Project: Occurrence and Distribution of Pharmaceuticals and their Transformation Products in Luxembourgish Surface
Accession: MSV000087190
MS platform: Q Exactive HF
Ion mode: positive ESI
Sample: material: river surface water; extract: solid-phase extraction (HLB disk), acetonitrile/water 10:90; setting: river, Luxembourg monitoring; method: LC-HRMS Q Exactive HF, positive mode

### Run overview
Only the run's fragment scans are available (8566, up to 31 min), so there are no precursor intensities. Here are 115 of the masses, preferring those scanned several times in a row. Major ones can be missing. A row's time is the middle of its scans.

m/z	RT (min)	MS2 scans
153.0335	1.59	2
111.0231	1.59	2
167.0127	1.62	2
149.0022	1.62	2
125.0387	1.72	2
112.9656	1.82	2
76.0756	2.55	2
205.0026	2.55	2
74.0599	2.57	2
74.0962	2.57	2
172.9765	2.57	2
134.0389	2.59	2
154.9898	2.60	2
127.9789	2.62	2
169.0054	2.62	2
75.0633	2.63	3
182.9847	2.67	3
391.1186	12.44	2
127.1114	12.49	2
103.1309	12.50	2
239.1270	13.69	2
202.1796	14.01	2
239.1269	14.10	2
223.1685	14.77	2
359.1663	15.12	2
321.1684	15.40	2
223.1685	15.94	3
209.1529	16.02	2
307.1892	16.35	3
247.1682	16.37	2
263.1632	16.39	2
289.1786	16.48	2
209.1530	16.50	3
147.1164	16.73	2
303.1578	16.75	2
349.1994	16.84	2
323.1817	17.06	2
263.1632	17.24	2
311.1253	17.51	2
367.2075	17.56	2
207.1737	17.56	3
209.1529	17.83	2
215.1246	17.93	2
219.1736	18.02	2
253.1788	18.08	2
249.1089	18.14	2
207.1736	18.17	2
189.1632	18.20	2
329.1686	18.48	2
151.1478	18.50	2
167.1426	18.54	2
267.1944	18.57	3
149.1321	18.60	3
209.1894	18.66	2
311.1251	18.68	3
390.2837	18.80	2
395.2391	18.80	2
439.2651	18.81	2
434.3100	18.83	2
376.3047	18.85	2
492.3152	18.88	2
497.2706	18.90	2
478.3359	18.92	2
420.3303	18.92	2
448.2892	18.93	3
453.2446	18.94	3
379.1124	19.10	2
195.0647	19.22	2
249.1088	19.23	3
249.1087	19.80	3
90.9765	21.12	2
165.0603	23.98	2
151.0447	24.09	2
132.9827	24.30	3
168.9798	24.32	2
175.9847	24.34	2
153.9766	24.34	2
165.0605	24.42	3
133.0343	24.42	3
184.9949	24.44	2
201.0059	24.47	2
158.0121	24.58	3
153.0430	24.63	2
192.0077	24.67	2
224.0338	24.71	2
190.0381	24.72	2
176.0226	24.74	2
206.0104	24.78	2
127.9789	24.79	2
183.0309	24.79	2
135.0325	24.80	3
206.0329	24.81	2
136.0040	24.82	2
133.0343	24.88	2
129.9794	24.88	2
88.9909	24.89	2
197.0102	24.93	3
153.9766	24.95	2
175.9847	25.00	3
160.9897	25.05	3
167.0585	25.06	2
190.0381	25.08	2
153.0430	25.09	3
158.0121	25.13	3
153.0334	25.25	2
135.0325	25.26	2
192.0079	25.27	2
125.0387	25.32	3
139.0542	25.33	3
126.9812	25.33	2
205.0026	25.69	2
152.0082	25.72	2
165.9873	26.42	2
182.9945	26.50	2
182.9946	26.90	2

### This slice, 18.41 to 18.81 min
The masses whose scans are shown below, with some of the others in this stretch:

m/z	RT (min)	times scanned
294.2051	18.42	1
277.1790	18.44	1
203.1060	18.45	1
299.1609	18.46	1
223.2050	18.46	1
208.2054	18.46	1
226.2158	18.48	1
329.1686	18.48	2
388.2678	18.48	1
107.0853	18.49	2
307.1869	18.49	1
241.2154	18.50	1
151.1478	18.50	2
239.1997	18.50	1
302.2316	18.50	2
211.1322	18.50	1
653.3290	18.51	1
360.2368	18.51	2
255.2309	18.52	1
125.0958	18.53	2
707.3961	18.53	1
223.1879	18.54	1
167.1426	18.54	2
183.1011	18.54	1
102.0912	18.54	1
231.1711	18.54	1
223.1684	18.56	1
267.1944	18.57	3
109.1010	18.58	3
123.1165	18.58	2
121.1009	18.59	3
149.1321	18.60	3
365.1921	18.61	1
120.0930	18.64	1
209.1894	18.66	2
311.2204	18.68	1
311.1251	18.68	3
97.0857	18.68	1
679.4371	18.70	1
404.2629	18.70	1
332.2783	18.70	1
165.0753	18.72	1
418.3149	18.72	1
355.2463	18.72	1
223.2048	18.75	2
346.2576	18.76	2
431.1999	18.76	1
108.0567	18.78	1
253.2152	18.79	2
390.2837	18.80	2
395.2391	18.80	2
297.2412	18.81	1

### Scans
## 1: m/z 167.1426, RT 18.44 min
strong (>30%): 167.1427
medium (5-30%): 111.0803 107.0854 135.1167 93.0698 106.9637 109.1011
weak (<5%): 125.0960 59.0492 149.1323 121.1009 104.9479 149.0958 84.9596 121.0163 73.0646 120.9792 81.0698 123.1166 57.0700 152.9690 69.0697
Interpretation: Composition C11H19O+; not identified further.

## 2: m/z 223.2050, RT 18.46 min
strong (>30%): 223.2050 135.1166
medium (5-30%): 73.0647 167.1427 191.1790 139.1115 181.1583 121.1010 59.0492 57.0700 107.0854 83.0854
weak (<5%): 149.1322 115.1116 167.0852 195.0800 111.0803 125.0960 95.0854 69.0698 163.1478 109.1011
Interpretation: Fragments: 135.1166 C10H15+, 73.0647 C4H9O+. Composition C15H27O+; not identified further.

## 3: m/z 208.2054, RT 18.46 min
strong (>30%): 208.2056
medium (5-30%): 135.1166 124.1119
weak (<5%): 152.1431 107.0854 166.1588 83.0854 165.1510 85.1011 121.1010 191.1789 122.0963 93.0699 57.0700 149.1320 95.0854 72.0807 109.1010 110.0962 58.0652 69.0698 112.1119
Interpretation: Ion C14H26N+, likely [M+H]+ of C14H25N; structure open.

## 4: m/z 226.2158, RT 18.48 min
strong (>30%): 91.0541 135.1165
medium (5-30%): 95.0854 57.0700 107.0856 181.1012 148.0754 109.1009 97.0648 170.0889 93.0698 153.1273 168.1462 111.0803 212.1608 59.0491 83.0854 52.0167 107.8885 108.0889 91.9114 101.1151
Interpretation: Fragments: 107.0856 C8H11+, 95.0854 C7H11+, 91.0541 C7H7+, 57.0700 C4H9+. Tentative composition C14H28NO+.

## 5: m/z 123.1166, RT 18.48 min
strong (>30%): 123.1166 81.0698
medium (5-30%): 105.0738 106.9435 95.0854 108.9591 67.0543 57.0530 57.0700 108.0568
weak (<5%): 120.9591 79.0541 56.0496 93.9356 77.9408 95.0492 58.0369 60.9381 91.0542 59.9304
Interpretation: Assigned product ions: 95.0854 C7H11+, 81.0698 C6H9+, 67.0543 C5H7+, 57.0700 C4H9+. Composition C9H15+; not identified further.

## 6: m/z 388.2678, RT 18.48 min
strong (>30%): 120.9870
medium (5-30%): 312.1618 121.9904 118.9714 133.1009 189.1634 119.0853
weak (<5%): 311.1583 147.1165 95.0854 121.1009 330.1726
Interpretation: Fragments with one fitting formula: 133.1009 C10H13+, 119.0853 C9H11+.

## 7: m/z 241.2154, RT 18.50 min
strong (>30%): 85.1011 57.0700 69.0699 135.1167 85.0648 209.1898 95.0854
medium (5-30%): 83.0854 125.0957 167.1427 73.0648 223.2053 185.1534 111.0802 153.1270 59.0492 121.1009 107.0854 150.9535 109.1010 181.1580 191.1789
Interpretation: Ion C15H29O2+, likely [M+H]+ of C15H28O2; structure open.

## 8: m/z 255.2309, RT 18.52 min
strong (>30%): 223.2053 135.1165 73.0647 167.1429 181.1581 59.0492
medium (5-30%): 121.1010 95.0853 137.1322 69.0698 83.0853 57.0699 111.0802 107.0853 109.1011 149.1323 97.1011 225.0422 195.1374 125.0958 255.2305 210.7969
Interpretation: Composition C16H31O2+; not identified further.

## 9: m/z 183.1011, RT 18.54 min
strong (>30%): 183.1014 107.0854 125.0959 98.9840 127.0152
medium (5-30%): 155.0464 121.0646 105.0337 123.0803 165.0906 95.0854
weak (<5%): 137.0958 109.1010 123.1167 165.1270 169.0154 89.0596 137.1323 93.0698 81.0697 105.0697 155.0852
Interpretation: Fragments: 165.0906 C10H13O2+, 125.0959 C8H13O+, 123.0803 C8H11O+, 121.0646 C8H9O+, 107.0854 C8H11+, 105.0337 C7H5O+. Ion C10H15O3+, likely [M+H]+ of C10H14O3; structure open.

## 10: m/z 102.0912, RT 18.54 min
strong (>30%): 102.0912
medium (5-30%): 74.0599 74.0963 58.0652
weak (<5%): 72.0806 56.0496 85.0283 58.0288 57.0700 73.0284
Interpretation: Composition C5H12NO+; not identified further.

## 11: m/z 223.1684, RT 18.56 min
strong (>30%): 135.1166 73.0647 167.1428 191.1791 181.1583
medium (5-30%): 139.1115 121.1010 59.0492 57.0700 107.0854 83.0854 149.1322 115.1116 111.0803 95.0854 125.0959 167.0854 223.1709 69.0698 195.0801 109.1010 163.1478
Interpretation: Fragments: 167.1428 C11H19O+, 135.1166 C10H15+, 73.0647 C4H9O+. Composition C14H23O2+; not identified further.

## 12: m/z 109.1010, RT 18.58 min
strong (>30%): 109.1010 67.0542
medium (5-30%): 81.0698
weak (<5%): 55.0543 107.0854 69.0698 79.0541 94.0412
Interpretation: Fragments: 81.0698 C6H9+, 67.0542 C5H7+, 55.0543 C4H7+. Composition C8H13+; not identified further.

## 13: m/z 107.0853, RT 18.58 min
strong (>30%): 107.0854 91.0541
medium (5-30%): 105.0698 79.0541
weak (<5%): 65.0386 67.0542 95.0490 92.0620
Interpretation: Composition C8H11+; not identified further.

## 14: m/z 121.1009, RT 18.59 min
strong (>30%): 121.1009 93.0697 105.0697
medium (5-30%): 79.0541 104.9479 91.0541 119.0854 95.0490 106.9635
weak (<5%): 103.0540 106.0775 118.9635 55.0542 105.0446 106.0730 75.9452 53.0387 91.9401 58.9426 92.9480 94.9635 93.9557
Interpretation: Composition C9H13+; not identified further.

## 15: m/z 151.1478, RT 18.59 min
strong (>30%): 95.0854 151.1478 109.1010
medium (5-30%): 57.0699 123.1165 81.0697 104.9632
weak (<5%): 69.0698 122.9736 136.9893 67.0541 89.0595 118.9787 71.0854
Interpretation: Composition C11H19+; not identified further.

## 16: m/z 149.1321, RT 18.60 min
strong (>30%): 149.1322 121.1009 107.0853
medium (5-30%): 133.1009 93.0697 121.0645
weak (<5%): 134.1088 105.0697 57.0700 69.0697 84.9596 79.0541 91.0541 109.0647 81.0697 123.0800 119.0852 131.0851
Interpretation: Composition C11H17+; not identified further.

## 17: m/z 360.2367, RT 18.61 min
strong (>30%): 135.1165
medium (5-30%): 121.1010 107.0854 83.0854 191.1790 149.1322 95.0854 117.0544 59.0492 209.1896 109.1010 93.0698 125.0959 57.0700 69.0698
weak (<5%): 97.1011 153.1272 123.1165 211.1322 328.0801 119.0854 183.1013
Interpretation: Ion C18H34NO6+, likely [M+NH4]+ of C18H30O6; structure open. Another ion of the same compound would help confirm this.

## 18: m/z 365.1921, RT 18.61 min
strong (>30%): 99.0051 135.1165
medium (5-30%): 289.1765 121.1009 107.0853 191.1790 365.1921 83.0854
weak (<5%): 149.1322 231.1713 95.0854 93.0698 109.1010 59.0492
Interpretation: Assigned product ions: 135.1165 C10H15+, 99.0051 C2H4NaO3+. Ion C18H30NaO6+, likely [M+Na]+ of C18H30O6; structure open.

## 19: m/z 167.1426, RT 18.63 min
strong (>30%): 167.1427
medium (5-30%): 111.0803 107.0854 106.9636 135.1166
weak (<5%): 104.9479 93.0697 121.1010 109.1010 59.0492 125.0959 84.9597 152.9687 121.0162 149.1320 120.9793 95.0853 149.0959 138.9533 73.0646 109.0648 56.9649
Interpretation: Assigned product ions: 135.1166 C10H15+, 111.0803 C7H11O+, 107.0854 C8H11+. Ion C11H19O+, likely [M+H]+ of C11H18O; structure open.

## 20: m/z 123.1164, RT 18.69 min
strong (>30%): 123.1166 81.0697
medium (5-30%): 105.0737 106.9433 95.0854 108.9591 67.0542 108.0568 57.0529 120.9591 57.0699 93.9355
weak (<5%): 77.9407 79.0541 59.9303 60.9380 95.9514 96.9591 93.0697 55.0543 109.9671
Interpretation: Assigned product ions: 95.0854 C7H11+, 81.0697 C6H9+, 67.0542 C5H7+, 57.0699 C4H9+. Composition C9H15+; not identified further.

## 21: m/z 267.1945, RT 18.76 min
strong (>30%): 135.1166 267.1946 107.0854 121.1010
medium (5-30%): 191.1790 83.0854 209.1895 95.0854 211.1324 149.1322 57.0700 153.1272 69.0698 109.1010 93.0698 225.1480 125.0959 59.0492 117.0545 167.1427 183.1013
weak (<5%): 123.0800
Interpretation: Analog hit: 2,4,7,9-Tetramethyl-5-decyne-4,7-diol | CC(C)CC(C)(O)C#CC(C)(O)CC(C)C | [M+H-H2O]+ | delta +58.0055 | +C2H2O2. Ion formula C16H27O3+. The link is tentative.

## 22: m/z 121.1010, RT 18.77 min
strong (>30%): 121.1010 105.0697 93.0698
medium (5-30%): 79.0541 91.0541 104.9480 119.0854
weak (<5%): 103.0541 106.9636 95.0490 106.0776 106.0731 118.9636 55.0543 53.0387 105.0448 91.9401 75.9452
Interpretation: Composition C9H13+; not identified further. Class: Benzene and substituted derivatives.

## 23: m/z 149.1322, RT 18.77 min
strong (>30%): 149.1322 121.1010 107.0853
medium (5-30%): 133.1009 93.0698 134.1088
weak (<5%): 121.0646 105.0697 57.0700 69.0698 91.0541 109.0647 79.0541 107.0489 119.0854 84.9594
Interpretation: Comes out with scan 19, and the two masses fit one molecule, C11H18O, as [M+H]+ there and [M+H-H2O]+ here. The ion is then C11H17+.

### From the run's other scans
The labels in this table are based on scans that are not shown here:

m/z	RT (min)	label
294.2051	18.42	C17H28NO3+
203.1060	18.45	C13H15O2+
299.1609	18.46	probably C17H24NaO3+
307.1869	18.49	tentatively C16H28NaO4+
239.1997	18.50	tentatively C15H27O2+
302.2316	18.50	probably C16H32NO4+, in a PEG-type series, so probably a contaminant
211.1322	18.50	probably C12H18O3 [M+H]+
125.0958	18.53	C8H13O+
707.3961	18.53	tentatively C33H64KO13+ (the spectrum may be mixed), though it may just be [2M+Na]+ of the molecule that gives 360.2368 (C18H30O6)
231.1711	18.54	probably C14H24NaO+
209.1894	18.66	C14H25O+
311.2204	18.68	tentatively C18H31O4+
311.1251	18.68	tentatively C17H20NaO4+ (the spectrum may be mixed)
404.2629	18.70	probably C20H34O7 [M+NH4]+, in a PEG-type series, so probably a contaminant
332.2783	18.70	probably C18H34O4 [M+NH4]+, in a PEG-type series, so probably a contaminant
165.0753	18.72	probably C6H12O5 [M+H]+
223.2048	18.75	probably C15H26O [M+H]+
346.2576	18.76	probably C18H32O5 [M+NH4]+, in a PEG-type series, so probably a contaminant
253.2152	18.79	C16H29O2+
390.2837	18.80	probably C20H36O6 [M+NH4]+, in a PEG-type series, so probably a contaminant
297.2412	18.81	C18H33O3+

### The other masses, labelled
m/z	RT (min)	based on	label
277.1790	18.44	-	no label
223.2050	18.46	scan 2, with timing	probably [M+H-H2O]+ of the molecule that gives 241.2154 (C15H28O2)
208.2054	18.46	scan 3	probably C14H25N [M+H]+
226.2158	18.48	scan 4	tentatively C14H28NO+
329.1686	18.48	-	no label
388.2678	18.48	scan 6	no label
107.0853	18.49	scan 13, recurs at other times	C8H11+ (perhaps background, or a peak's tail)
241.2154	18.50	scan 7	probably C15H28O2 [M+H]+
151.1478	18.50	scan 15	C11H19+
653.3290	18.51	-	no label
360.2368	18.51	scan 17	probably C18H30O6 [M+NH4]+, in a PEG-type series, so probably a contaminant
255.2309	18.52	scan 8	C16H31O2+
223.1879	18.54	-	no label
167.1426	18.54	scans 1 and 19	probably C11H18O [M+H]+
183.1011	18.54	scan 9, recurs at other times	probably C10H14O3 [M+H]+ (perhaps background, or a peak's tail)
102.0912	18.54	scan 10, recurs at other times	C5H12NO+ (perhaps background, or a peak's tail)
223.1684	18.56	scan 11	C14H23O2+
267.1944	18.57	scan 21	C16H27O3+
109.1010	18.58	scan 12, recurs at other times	C8H13+ (perhaps background, or a peak's tail)
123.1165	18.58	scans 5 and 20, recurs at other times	C9H15+ (perhaps background, or a peak's tail)
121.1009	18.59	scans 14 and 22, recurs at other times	C9H13+ (perhaps background, or a peak's tail)
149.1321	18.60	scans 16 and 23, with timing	probably [M+H-H2O]+ of the molecule that gives 167.1426 (C11H18O)
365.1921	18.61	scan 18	probably C18H30O6 [M+Na]+, in a PEG-type series, so probably a contaminant
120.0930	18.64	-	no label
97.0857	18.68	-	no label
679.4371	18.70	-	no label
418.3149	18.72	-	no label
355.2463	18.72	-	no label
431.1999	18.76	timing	probably [M+2Na-H]+ of the molecule that gives 404.2629 (C20H34O7), in a PEG-type series, so probably a contaminant
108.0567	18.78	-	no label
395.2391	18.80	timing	probably [M+Na]+ of the molecule that gives 390.2837 (C20H36O6), in a PEG-type series, so probably a contaminant

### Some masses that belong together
- At 18.50 min, 2 masses probably come from one molecule, C15H28O2: 241.2154 [M+H]+ and 223.2050 [M+H-H2O]+.
- At 18.54 min, 2 masses probably come from one molecule, C11H18O: 167.1426 [M+H]+ and 149.1321 [M+H-H2O]+.
- At 18.70 min, 2 masses probably come from one molecule, C20H34O7, in a PEG-type series, so probably a contaminant: 404.2629 [M+NH4]+ and 431.1999 [M+2Na-H]+.
- At 18.80 min, 2 masses probably come from one molecule, C20H36O6, in a PEG-type series, so probably a contaminant: 390.2837 [M+NH4]+ and 395.2391 [M+Na]+.